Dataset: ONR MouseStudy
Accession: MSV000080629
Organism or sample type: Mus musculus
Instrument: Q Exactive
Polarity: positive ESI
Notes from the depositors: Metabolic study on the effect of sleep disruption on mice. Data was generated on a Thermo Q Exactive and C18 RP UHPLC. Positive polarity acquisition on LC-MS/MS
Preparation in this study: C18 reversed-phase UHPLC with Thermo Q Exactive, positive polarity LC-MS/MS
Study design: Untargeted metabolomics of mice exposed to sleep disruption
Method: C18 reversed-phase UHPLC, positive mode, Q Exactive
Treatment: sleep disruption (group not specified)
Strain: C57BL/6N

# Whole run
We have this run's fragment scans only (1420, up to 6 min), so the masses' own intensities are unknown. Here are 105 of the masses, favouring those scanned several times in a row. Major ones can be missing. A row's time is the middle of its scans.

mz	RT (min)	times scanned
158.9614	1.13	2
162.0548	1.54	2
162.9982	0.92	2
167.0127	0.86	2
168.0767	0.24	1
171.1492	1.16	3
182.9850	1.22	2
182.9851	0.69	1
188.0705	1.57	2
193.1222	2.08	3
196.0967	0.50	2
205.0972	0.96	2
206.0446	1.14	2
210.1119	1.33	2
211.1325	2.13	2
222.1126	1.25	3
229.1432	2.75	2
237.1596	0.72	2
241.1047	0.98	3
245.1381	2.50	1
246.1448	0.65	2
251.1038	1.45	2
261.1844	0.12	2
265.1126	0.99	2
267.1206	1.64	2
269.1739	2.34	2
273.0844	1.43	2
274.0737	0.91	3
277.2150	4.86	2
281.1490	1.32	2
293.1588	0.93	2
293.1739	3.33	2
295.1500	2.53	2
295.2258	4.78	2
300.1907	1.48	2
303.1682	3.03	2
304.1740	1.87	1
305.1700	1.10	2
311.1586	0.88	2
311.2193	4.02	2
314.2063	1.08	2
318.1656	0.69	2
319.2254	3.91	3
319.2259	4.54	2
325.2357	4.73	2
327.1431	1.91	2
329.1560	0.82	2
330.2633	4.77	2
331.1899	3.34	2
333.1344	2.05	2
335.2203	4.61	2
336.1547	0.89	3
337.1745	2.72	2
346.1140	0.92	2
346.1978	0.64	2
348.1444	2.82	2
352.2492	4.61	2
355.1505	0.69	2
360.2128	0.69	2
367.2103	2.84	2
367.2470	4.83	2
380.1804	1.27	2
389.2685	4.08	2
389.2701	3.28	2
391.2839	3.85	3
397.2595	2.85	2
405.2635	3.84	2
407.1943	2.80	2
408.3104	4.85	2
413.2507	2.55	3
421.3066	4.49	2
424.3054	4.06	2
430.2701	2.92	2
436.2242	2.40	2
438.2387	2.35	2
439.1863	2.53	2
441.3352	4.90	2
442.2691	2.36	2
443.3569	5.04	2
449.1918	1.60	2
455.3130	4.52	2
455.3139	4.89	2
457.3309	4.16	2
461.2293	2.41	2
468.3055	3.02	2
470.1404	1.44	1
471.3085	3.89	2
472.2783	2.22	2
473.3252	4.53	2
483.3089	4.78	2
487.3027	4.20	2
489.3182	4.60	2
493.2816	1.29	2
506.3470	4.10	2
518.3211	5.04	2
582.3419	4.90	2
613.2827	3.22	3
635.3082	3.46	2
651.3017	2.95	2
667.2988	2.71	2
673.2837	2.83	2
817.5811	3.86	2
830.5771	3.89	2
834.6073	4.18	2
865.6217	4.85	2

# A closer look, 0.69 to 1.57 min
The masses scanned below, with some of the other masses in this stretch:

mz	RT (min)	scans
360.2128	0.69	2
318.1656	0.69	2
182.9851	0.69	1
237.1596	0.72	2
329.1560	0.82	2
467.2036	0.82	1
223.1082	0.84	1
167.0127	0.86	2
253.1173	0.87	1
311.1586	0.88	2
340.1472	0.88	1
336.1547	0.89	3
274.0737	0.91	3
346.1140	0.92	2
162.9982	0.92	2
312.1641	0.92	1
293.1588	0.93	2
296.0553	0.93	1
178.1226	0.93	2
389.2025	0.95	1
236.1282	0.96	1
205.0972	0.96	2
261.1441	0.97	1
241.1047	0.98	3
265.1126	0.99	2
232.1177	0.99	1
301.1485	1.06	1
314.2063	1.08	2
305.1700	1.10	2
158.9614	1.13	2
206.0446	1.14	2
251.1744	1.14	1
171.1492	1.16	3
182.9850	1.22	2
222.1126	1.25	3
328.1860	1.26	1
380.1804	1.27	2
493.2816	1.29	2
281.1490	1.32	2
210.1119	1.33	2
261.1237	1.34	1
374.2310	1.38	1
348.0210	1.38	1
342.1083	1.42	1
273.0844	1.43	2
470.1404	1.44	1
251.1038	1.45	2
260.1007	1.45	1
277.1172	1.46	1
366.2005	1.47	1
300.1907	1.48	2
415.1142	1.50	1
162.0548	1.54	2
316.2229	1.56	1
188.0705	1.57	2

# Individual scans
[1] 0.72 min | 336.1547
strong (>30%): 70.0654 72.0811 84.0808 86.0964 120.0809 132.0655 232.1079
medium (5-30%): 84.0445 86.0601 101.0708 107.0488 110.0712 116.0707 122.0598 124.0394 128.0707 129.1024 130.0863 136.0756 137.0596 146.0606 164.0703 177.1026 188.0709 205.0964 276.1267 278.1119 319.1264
Tentative composition C16H22N3O5+. This ion alone may not settle the call. (p = 0.62).
Assigned peaks: 70.0654 = C4H8N+; 72.0811 = C4H10N+; 84.0445 = C4H6NO+; 84.0808 = C5H10N+; 86.0601 = C4H8NO+; 86.0964 = C5H12N+; 101.0708 = C4H9N2O+; 107.0488 = C7H7O+; 110.0712 = C5H8N3+; 116.0707 = C5H10NO2+; 120.0809 = C8H10N+; 122.0598 = C7H8NO+; 124.0394 = C6H6NO2+; 128.0707 = C6H10NO2+; 129.1024 = C6H13N2O+; 130.0863 = C6H12NO2+; 132.0655 = C5H10NO3+; 136.0756 = C8H10NO+; 137.0596 = C8H9O2+ loss of C8H13N3O3; 146.0606 = C9H8NO+ loss of C7H14N2O4; 164.0703 = C9H10NO2+ loss of C7H12N2O3; 177.1026 = C10H13N2O+ loss of C6H9NO4; 188.0709 = C11H10NO2+ loss of C5H12N2O3; 205.0964 = C11H13N2O2+ loss of C5H9NO3; 232.1079 = C12H14N3O2+ loss of C4H8O3; 278.1119 = C13H16N3O4+ loss of C3H6O

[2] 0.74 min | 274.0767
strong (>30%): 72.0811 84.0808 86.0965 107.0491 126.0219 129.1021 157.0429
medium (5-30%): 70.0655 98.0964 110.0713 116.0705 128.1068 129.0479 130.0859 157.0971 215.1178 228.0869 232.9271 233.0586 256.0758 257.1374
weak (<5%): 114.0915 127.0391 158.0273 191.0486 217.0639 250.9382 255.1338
Small ions: 72.0811 C4H10N+, 70.0655 C4H8N+. Candidate ion formulas, none certain: C11H17ClN3OS+, score 0.11. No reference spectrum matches.

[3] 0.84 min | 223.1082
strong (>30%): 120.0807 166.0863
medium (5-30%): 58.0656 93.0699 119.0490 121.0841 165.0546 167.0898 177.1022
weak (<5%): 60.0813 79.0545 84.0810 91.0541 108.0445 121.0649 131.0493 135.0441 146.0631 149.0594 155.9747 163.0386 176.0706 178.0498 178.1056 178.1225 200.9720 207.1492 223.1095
Glycyl-L-phenylalanine, C11H14N2O3, [M+H]+, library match (level 2). SMILES NCC(=O)NC(Cc1ccccc1)C(=O)O. Compound class: Carboxylic acids and derivatives.
Assigned peaks: 58.0656 = C3H8N+ loss of C8H7NO3; 60.0813 = C3H10N+ loss of C8H5NO3; 79.0545 = C6H7+ from *c1ccccc1; 84.0810 = C5H10N+ loss of C6H5NO3; 91.0541 = C7H7+ benzyl/tropylium; 93.0699 = C7H9+ from *Cc1ccccc1; 108.0445 = C6H6NO+ loss of C5H9NO2; 119.0490 = C8H7O+ loss of C3H8N2O2; 120.0807 = C8H10N+ phenylalanine immonium; 121.0649 = C8H9O+ loss of C3H6N2O2; 131.0493 = C9H7O+ loss of C2H8N2O2; 135.0441 = C8H7O2+ loss of C3H8N2O; 149.0594 = C9H9O2+ from *C(Cc1ccccc1)C(=O)O; 163.0386 = C9H7O3+ loss of C2H8N2; 165.0546 = C9H9O3+ loss of C2H6N2; 166.0863 = C9H12NO2+ from *NC(Cc1ccccc1)C(=O)O; 176.0706 = C10H10NO2+ loss of CH5NO; 177.1022 = C10H13N2O+ loss of CH2O2; 178.0498 = C9H8NO3+ loss of C2H7N; 223.1095 = C11H15N2O3+ (precursor)

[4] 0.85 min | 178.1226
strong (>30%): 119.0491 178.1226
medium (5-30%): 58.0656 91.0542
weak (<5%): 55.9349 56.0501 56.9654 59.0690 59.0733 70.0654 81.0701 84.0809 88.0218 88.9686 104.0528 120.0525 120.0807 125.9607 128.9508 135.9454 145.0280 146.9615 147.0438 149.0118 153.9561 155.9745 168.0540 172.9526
The ion is C11H16NO+. (p = 1.00).
Structure candidates for C11H16NO [M]+, most likely first: (3-formylphenyl)methyl-trimethylazanium, C[N+](C)(C)Cc1cccc(C=O)c1, p=0.34; (2-formylphenyl)methyl-trimethylazanium, C[N+](C)(C)Cc1ccccc1C=O, p=0.27; trimethyl(phenacyl)azanium, C[N+](C)(C)CC(=O)c1ccccc1, p=0.16; (4-formylphenyl)methyl-trimethylazanium, C[N+](C)(C)Cc1ccc(C=O)cc1, p=0.04; something else, p=0.19
Assigned peaks: 58.0656 = C3H8N+ loss of C8H8O; 91.0542 = C7H7+ loss of C4H9NO; 119.0491 = C8H7O+ loss of C3H9N; 120.0807 = C8H10N+ loss of C3H6O; 178.1226 = C11H16NO+ (precursor)

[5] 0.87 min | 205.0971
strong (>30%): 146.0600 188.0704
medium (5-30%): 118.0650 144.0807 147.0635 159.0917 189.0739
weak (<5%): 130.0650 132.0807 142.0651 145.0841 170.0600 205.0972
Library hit: Tryptophan; C11H12N2O2; [M+H]+; NC(Cc1c[nH]c2ccccc12)C(=O)O. The isomer O=C(O)CNCc1c[nH]c2ccccc12 fits about as well. (Organoheterocyclic compounds > Indoles and derivatives).
Assigned peaks: 118.0650 = C8H8N+ loss of C3H5NO2; 130.0650 = C9H8N+ loss of C2H5NO2; 132.0807 = C9H10N+ loss of C2H3NO2; 142.0651 = C10H8N+ loss of CH5NO2; 144.0807 = C10H10N+ loss of CH3NO2; 146.0600 = C9H8NO+ loss of C2H5NO; 159.0917 = C10H11N2+ loss of CH2O2; 170.0600 = C11H8NO+ loss of H2O + NH3; 188.0704 = C11H10NO2+ loss of NH3; 205.0972 = C11H13N2O2+ (precursor)

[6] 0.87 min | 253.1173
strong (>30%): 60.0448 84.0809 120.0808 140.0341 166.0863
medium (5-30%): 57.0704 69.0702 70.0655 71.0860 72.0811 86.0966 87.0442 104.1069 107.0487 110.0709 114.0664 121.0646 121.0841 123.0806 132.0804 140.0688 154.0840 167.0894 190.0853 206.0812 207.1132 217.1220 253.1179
C12H16N2O4, [M+H]+: Ser-phe or an isomer (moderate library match). NC(CO)C(=O)NC(Cc1ccccc1)C(=O)O. Class: Organic acids and derivatives / Carboxylic acids and derivatives.
Assigned peaks: 57.0704 = C4H9+ loss of C8H8N2O4; 60.0448 = C2H6NO+ loss of C10H11NO3; 69.0702 = C5H9+ loss of C7H8N2O4; 70.0655 = C4H8N+ loss of C8H9NO4; 71.0860 = C5H11+ loss of C7H6N2O4; 72.0811 = C4H10N+ loss of C8H7NO4; 84.0809 = C5H10N+ loss of C7H7NO4; 86.0966 = C5H12N+ loss of C7H5NO4; 120.0808 = C8H10N+ loss of C4H7NO4; 166.0863 = C9H12NO2+ loss of C3H5NO2; 207.1132 = C11H15N2O2+ loss of CH2O2; 253.1179 = C12H17N2O4+ (precursor)

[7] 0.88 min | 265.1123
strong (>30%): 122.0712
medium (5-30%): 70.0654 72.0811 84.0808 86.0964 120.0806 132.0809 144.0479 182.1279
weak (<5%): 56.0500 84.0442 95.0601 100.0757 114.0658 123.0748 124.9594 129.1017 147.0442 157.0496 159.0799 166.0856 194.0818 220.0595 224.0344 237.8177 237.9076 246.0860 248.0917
The ion is C12H17N4OS+. (p = 1.00). Class: Diazines.
Assigned peaks: 70.0654 = C4H8N+ loss of C8H9N3OS; 72.0811 = C4H10N+ loss of C8H7N3OS; 84.0808 = C5H10N+ loss of C7H7N3OS; 86.0964 = C5H12N+ loss of C7H5N3OS; 120.0806 = C8H10N+ loss of C4H7N3OS; 122.0712 = C6H8N3+ loss of C6H9NOS; 132.0809 = C9H10N+ loss of C3H7N3OS; 144.0479 = C6H10NOS+ loss of C6H7N3

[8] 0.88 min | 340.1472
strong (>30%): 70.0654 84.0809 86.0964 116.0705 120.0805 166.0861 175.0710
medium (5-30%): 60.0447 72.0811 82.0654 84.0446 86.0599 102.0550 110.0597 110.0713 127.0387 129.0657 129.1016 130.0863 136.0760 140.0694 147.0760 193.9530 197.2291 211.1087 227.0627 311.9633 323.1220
Ion C15H22N3O6+, likely [M+H]+ of C15H21N3O6; structure open. (p = 0.96).
Structure candidates for C15H21N3O6 [M+H]+, most likely first: Ser-Ser-Phe, NC(CO)C(=O)NC(CO)C(=O)NC(Cc1ccccc1)C(=O)O, p=0.47; something else, p=0.53
Assigned peaks: 60.0447 = C2H6NO+; 70.0654 = C4H8N+; 72.0811 = C4H10N+; 82.0654 = C5H8N+; 84.0446 = C4H6NO+; 84.0809 = C5H10N+; 86.0599 = C4H8NO+; 86.0964 = C5H12N+; 102.0550 = C4H8NO2+; 110.0597 = C6H8NO+; 110.0713 = C5H8N3+; 116.0705 = C5H10NO2+; 120.0805 = C8H10N+; 127.0387 = C6H7O3+; 129.0657 = C5H9N2O2+; 129.1016 = C6H13N2O+; 130.0863 = C6H12NO2+; 136.0760 = C8H10NO+; 147.0760 = C5H11N2O3+ loss of C10H11NO3; 166.0861 = C9H12NO2+ loss of C6H10N2O4; 175.0710 = C6H11N2O4+ loss of C9H11NO2; 211.1087 = C10H15N2O3+ loss of C5H7NO3; 323.1220 = C15H19N2O6+ loss of NH3

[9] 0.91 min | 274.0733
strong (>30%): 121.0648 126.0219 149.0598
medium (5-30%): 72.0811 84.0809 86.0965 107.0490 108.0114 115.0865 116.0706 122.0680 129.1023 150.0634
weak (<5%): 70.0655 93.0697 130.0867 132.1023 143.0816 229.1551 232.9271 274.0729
Ion C11H16NO5S+, likely [M+H]+ of C11H15NO5S; structure open. (p = 1.00). Class: Fatty Acyls.
Structure candidates for C11H15NO5S [M+H]+, most likely first: O=C(CCc1cccc(O)c1)NCCS(=O)(=O)O (in silico), p=0.19; something else, p=0.81
Assigned peaks: 72.0811 = C4H10N+; 84.0809 = C5H10N+ loss of C6H6O5S; 86.0965 = C5H12N+ loss of C6H4O5S; 107.0490 = C7H7O+ loss of C4H9NO4S; 108.0114 = C2H6NO2S+ loss of C9H10O3; 116.0706 = C5H10NO2+ loss of C6H6O3S; 121.0648 = C8H9O+ loss of C3H7NO4S; 126.0219 = C2H8NO3S+ loss of C9H8O2; 149.0598 = C9H9O2+ loss of C2H7NO3S; 274.0729 = C11H16NO5S+ (precursor)

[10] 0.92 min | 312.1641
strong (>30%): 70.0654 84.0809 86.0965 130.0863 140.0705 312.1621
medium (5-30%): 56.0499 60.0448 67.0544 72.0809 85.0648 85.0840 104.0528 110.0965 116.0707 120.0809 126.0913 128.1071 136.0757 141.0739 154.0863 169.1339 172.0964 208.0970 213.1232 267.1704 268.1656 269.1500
Tentative composition C12H26NO8+. This spectrum alone may not be enough to confirm it. (p = 0.66).
Assigned peaks: 67.0544 = C5H7+; 85.0648 = C5H9O+; 154.0863 = C8H12NO2+; 208.0970 = C11H14NO3+; 312.1621 = C12H26NO8+ (precursor)

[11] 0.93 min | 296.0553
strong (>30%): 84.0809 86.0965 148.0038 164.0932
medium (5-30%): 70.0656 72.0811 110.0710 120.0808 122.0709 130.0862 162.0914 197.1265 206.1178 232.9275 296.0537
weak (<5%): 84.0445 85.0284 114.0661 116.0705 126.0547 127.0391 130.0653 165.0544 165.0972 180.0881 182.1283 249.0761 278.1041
Appears at about the same time as scan 9, and the two masses fit one molecule, C11H15NO5S, as [M+H]+ there and [M+Na]+ here. The ion is then C11H15NNaO5S+.
Assigned peaks: 70.0656 = C4H8N+; 72.0811 = C4H10N+; 84.0809 = C5H10N+; 85.0284 = C4H5O2+; 86.0965 = C5H12N+; 116.0705 = C5H10NO2+ loss of C6H5NaO3S; 120.0808 = C8H10N+ loss of C3H5NaO5S; 127.0391 = C6H7O3+ loss of C5H8NNaO2S; 130.0653 = C9H8N+; 130.0862 = C6H12NO2+ loss of C5H3NaO3S; 162.0914 = C10H12NO+ loss of CH3NaO4S; 296.0537 = C11H15NNaO5S+ (precursor)

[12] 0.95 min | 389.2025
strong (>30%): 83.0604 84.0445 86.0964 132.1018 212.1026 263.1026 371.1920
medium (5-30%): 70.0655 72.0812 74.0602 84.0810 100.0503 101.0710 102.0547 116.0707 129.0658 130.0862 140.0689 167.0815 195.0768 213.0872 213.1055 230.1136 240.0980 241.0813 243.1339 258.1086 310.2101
Ion C16H29N4O7+, likely [M+H]+ of C16H28N4O7; structure open. (p = 0.98). Class: Carboxylic acids and derivatives.
Structure candidates for C16H28N4O7 [M+H]+, most likely first: Gln-Glu-Leu, CC(C)CC(NC(=O)C(CCC(=O)O)NC(=O)C(N)CCC(N)=O)C(=O)O, p=0.34; Gln-Glu-Ile, CCC(C)C(NC(=O)C(CCC(=O)O)NC(=O)C(N)CCC(N)=O)C(=O)O, p=0.09; Glu-Gln-Leu, CC(C)CC(NC(=O)C(CCC(N)=O)NC(=O)C(N)CCC(=O)O)C(=O)O, p=0.08; something else, p=0.49
Assigned peaks: 70.0655 = C4H8N+; 72.0812 = C4H10N+; 74.0602 = C3H8NO+; 83.0604 = C4H7N2+; 84.0445 = C4H6NO+; 84.0810 = C5H10N+; 86.0964 = C5H12N+; 100.0503 = C3H6N3O+; 101.0710 = C4H9N2O+; 102.0547 = C4H8NO2+; 116.0707 = C5H10NO2+; 129.0658 = C5H9N2O2+; 130.0862 = C6H12NO2+; 132.1018 = C6H14NO2+; 167.0815 = C8H11N2O2+; 195.0768 = C9H11N2O3+ loss of C7H18N2O4; 212.1026 = C9H14N3O3+ loss of C7H15NO4; 213.0872 = C9H13N2O4+ loss of C7H16N2O3; 230.1136 = C9H16N3O4+ loss of C7H13NO3; 240.0980 = C10H14N3O4+ loss of C6H15NO3; 241.0813 = C10H13N2O5+ loss of C6H16N2O2; 243.1339 = C11H19N2O4+ loss of C5H10N2O3; 258.1086 = C10H16N3O5+ loss of C6H13NO2; 263.1026 = C13H15N2O4+; 371.1920 = C16H27N4O6+ loss of H2O

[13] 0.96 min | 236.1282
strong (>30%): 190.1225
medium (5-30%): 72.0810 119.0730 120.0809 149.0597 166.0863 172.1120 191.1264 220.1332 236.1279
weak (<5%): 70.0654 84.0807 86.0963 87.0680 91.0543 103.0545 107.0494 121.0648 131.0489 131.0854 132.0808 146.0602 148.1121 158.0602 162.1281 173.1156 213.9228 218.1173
Ion C13H18NO3+, likely [M+H]+ of C13H17NO3; structure open. (p = 0.98). Class: Carboxylic acids and derivatives.
Structure candidates for C13H17NO3 [M+H]+, most likely first: 2-(2-methylpropanoylamino)-3-phenylpropanoic acid, CC(C)C(=O)NC(Cc1ccccc1)C(=O)O, p=0.08; CC(=O)C(C)NC(Cc1ccccc1)C(=O)O (in silico), p=0.06; Phe-C4:0, CCCC(=O)NC(Cc1ccccc1)C(=O)O, p=0.05; something else, p=0.81
Assigned peaks: 70.0654 = C4H8N+ loss of C9H10O3; 72.0810 = C4H10N+ loss of C9H8O3; 91.0543 = C7H7+ loss of C6H11NO3; 119.0730 = C8H9N+•; 120.0809 = C8H10N+ loss of C5H8O3; 149.0597 = C9H9O2+ loss of C4H9NO; 166.0863 = C9H12NO2+ loss of C4H6O; 172.1120 = C12H14N+ loss of CH2O2 + H2O; 190.1225 = C12H16NO+ loss of CH2O2; 236.1279 = C13H18NO3+ (precursor)

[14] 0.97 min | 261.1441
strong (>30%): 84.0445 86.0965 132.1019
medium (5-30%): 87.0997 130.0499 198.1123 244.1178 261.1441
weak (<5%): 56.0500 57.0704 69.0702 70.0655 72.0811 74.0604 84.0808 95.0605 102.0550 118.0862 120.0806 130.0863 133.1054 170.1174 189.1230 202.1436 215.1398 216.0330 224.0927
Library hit: gamma-Glutamylleucine; C11H20N2O5; [M+H]+; CC(C)CC(NC(=O)CCC(N)C(=O)O)C(=O)O. Isomers are not excluded. Class: Carboxylic acids and derivatives.
Assigned peaks: 56.0500 = C3H6N+; 84.0445 = C4H6NO+ loss of C7H15NO4; 86.0965 = C5H12N+ loss of C6H9NO5; 102.0550 = C4H8NO2+ loss of C7H13NO3; 130.0499 = C5H8NO3+ loss of C6H13NO2; 132.1019 = C6H14NO2+ loss of C5H7NO3; 170.1174 = C9H16NO2+ loss of C2H5NO3; 198.1123 = C10H16NO3+ loss of CH5NO2; 244.1178 = C11H18NO5+ loss of NH3; 261.1441 = C11H21N2O5+ (precursor)

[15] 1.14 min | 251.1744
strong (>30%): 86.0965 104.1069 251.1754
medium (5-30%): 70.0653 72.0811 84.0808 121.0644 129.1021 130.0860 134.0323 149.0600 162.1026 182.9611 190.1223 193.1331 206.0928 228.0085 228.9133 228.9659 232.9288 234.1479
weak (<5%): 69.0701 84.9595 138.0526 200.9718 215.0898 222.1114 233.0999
Ion C14H23N2O2+, likely [M+H]+ of C14H22N2O2; structure open. (p = 0.70).
Structure candidates for C14H22N2O2 [M+H]+, most likely first: NCCCCCNC(=O)CCc1ccccc1O (in silico), p=0.06; NCCCCCNC(=O)CCc1ccc(O)cc1 (in silico), p=0.05; something else, p=0.89
Assigned peaks: 69.0701 = C5H9+ loss of C9H14N2O2; 70.0653 = C4H8N+ loss of C10H15NO2; 72.0811 = C4H10N+ loss of C10H13NO2; 84.0808 = C5H10N+ loss of C9H13NO2; 86.0965 = C5H12N+ loss of C9H11NO2; 104.1069 = C5H14NO+ loss of C9H9NO; 121.0644 = C8H9O+ loss of C6H14N2O; 129.1021 = C6H13N2O+ loss of C8H10O; 130.0860 = C6H12NO2+ loss of C8H11N; 149.0600 = C9H9O2+ loss of C5H14N2; 190.1223 = C12H16NO+ loss of C2H7NO; 193.1331 = C11H17N2O+ loss of C3H6O; 234.1479 = C14H20NO2+ loss of NH3; 251.1754 = C14H23N2O2+ (precursor)

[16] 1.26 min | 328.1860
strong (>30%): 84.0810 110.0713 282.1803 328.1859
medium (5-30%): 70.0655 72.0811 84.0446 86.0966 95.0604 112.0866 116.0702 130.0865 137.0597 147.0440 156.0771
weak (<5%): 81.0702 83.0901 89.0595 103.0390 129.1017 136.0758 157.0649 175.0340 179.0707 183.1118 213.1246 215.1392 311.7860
Ion C15H26N3O5+, likely [M+H]+ of C15H25N3O5; structure open. (p = 0.87). Class: Carboxylic acids and derivatives.
Structure candidates for C15H25N3O5 [M+H]+, most likely first: O=C(CCCCCCC(O)CO)NC(Cc1cnc[nH]1)C(=O)O (in silico), p=0.11; something else, p=0.89
Assigned peaks: 70.0655 = C4H8N+; 72.0811 = C4H10N+; 81.0702 = C6H9+; 84.0446 = C4H6NO+; 84.0810 = C5H10N+; 86.0966 = C5H12N+; 89.0595 = C4H9O2+; 95.0604 = C5H7N2+; 103.0390 = C4H7O3+; 110.0713 = C5H8N3+; 112.0866 = C5H10N3+; 116.0702 = C5H10NO2+; 129.1017 = C6H13N2O+ loss of C9H13NO4; 130.0865 = C6H12NO2+ loss of C9H14N2O3; 136.0758 = C8H10NO+ loss of C7H16N2O4; 137.0597 = C8H9O2+ loss of C7H17N3O3; 147.0440 = C9H7O2+; 156.0771 = C6H10N3O2+ loss of C9H16O3; 157.0649 = C11H9O+; 175.0340 = C5H7N2O5+ loss of C10H19N; 179.0707 = C10H11O3+ loss of C5H15N3O2; 183.1118 = C9H15N2O2+ loss of C6H11NO3; 213.1246 = C10H17N2O3+ loss of C5H9NO2; 215.1392 = C10H19N2O3+ loss of C5H7NO2; 282.1803 = C14H24N3O3+ loss of CH2O2; 328.1859 = C15H26N3O5+ (precursor)

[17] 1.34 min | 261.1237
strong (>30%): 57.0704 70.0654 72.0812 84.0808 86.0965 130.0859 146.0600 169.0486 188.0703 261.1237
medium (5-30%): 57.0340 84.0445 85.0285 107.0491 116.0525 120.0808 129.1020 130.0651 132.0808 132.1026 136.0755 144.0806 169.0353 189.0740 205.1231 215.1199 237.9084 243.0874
The ion is C14H17N2O3+. Possibly formed in the source. (p = 0.94).
Assigned peaks: 57.0340 = C3H5O+; 57.0704 = C4H9+; 70.0654 = C4H8N+ loss of C10H9NO3; 72.0812 = C4H10N+ loss of C10H7NO3; 84.0445 = C4H6NO+ loss of C10H11NO2; 84.0808 = C5H10N+ loss of C9H7NO3; 85.0285 = C4H5O2+ loss of C10H12N2O; 86.0965 = C5H12N+ loss of C9H5NO3; 107.0491 = C7H7O+ loss of C7H10N2O2; 120.0808 = C8H10N+ loss of C6H7NO3; 129.1020 = C6H13N2O+ loss of C8H4O2; 130.0651 = C9H8N+ loss of C5H9NO3; 130.0859 = C6H12NO2+ loss of C8H5NO; 132.0808 = C9H10N+ loss of C5H7NO3; 136.0755 = C8H10NO+ loss of C6H7NO2; 144.0806 = C10H10N+ loss of C4H7NO3; 146.0600 = C9H8NO+ loss of C5H9NO2; 188.0703 = C11H10NO2+ loss of C3H7NO; 205.1231 = C13H17O2+ loss of CN2O; 261.1237 = C14H17N2O3+ (precursor)

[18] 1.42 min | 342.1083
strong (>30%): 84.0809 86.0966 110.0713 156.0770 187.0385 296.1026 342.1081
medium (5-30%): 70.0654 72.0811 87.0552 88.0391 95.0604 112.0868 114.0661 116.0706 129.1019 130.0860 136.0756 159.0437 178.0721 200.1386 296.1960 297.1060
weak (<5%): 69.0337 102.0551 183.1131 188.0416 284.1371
Ion C17H16N3O5+, likely [M+H]+ of C17H15N3O5; structure open. (p = 0.73).
Assigned peaks: 70.0654 = C4H8N+; 84.0809 = C5H10N+; 87.0552 = C3H7N2O+; 88.0391 = C3H6NO2+; 95.0604 = C5H7N2+; 110.0713 = C5H8N3+; 112.0868 = C5H10N3+; 114.0661 = C4H8N3O+; 116.0706 = C5H10NO2+; 136.0756 = C8H10NO+; 156.0770 = C6H10N3O2+ loss of C11H6O3; 159.0437 = C10H7O2+ loss of C7H9N3O3; 187.0385 = C11H7O3+ loss of C6H9N3O2; 296.1026 = C16H14N3O3+ loss of CH2O2; 342.1081 = C17H16N3O5+ (precursor)

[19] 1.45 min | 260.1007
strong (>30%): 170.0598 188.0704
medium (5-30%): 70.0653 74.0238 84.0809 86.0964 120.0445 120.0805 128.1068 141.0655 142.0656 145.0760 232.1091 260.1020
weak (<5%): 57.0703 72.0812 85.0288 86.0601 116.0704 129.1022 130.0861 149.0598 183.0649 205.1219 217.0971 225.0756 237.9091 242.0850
The ion is C13H14N3O3+. (p = 0.94). Class: Carboxylic acids and derivatives.
Assigned peaks: 57.0703 = C4H9+; 70.0653 = C4H8N+ loss of C9H6N2O3; 74.0238 = C2H4NO2+ loss of C11H10N2O; 84.0809 = C5H10N+ loss of C8H4N2O3; 116.0704 = C5H10NO2+ loss of C8H4N2O; 120.0445 = C7H6NO+ loss of C6H8N2O2; 120.0805 = C8H10N+ loss of C5H4N2O3; 141.0655 = C6H9N2O2+ loss of C7H5NO; 142.0656 = C10H8N+ loss of C3H6N2O3; 145.0760 = C9H9N2+ loss of C4H5NO3; 170.0598 = C11H8NO+ loss of C2H6N2O2; 188.0704 = C11H10NO2+ loss of C2H4N2O; 232.1091 = C12H14N3O2+ loss of CO; 260.1020 = C13H14N3O3+ (precursor)

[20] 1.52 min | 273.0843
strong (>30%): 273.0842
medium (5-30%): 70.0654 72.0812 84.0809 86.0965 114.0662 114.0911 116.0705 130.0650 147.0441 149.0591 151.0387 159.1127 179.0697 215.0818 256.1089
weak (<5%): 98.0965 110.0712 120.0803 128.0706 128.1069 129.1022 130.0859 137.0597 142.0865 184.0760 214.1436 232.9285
Small ions: 142.0865 C7H12NO2+, 130.0650 C9H8N+, 120.0803 C8H10N+, 116.0705 C5H10NO2+, 98.0965 C6H12N+, 86.0965 C5H12N+, 84.0809 C5H10N+, 72.0812 C4H10N+, 70.0654 C4H8N+. Formula: undetermined. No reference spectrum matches.

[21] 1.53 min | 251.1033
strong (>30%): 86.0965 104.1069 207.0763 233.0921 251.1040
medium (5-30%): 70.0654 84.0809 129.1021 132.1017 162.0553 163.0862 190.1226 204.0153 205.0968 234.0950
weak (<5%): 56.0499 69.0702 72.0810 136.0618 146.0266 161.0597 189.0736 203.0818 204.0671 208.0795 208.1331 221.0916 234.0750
Ion C12H15N2O4+, likely [M+H]+ of C12H14N2O4; structure open. (p = 0.73).
Assigned peaks: 56.0499 = C3H6N+ loss of C9H9NO4; 69.0702 = C5H9+ loss of C7H6N2O4; 70.0654 = C4H8N+ loss of C8H7NO4; 72.0810 = C4H10N+ loss of C8H5NO4; 84.0809 = C5H10N+ loss of C7H5NO4; 161.0597 = C10H9O2+ loss of C2H6N2O2; 162.0553 = C9H8NO2+ loss of C3H7NO2; 163.0862 = C9H11N2O+ loss of C3H4O3; 203.0818 = C11H11N2O2+ loss of CH4O2; 205.0968 = C11H13N2O2+ loss of CH2O2; 207.0763 = C10H11N2O3+ loss of C2H4O; 221.0916 = C11H13N2O3+ loss of CH2O; 233.0921 = C12H13N2O3+ loss of H2O; 234.0750 = C12H12NO4+ loss of NH3; 251.1040 = C12H15N2O4+ (precursor)

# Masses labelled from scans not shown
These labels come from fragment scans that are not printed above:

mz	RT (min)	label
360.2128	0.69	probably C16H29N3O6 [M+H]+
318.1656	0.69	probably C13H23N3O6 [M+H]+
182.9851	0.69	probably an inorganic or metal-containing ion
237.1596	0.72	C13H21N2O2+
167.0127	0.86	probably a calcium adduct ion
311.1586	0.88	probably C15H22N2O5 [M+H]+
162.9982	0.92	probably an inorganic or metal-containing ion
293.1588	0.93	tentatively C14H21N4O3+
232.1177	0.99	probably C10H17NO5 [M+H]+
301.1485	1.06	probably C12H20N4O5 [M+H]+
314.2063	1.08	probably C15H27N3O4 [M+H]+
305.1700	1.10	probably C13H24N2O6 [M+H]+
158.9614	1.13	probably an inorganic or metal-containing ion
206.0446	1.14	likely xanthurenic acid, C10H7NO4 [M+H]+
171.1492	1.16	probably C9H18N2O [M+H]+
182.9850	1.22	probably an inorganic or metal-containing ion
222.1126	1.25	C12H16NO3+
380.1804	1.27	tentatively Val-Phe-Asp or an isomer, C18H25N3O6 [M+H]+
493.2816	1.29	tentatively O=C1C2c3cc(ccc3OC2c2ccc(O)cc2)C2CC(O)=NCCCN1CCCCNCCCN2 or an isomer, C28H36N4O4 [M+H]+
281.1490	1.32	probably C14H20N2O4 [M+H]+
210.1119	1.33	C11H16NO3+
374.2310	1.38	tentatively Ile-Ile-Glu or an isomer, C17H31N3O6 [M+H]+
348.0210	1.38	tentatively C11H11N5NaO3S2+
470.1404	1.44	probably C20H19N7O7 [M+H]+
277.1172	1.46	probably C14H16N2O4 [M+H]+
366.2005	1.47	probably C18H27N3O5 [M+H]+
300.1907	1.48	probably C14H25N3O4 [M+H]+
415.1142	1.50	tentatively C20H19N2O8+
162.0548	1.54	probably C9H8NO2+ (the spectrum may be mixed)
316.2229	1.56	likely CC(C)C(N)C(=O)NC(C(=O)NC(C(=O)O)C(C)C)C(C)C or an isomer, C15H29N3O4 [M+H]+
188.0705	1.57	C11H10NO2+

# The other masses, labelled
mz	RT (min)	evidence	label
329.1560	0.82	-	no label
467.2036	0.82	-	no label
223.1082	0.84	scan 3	putatively Glycyl-L-phenylalanine, C11H14N2O3 [M+H]+
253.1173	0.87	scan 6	tentatively Ser-phe or an isomer, C12H16N2O4 [M+H]+
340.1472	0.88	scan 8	probably C15H21N3O6 [M+H]+
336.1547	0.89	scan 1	tentatively C16H22N3O5+
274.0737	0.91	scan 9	probably C11H15NO5S [M+H]+
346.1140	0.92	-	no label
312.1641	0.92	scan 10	tentatively C12H26NO8+
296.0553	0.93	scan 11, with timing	probably [M+Na]+ of the molecule that gives 274.0737 (C11H15NO5S)
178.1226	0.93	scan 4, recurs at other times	C11H16NO+ (perhaps background, or a peak's tail)
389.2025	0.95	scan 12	probably C16H28N4O7 [M+H]+
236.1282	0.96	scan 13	probably C13H17NO3 [M+H]+
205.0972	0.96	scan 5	putatively Tryptophan or an isomer, C11H12N2O2 [M+H]+
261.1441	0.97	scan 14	putatively gamma-Glutamylleucine or an isomer, C11H20N2O5 [M+H]+
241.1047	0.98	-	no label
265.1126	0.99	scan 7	C12H17N4OS+
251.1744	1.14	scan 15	probably C14H22N2O2 [M+H]+
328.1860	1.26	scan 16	probably C15H25N3O5 [M+H]+
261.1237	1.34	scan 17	C14H17N2O3+
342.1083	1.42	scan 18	probably C17H15N3O5 [M+H]+
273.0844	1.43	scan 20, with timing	probably [M+Na]+ of the molecule that gives 251.1038 (C12H14N2O4)
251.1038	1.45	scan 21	probably C12H14N2O4 [M+H]+
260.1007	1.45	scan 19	C13H14N3O3+

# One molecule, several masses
- At 0.91 min, 2 masses probably come from one molecule, C11H15NO5S: 274.0737 [M+H]+ and 296.0553 [M+Na]+.
- At 1.45 min, 2 masses probably come from one molecule, C12H14N2O4: 251.1038 [M+H]+ and 273.0844 [M+Na]+.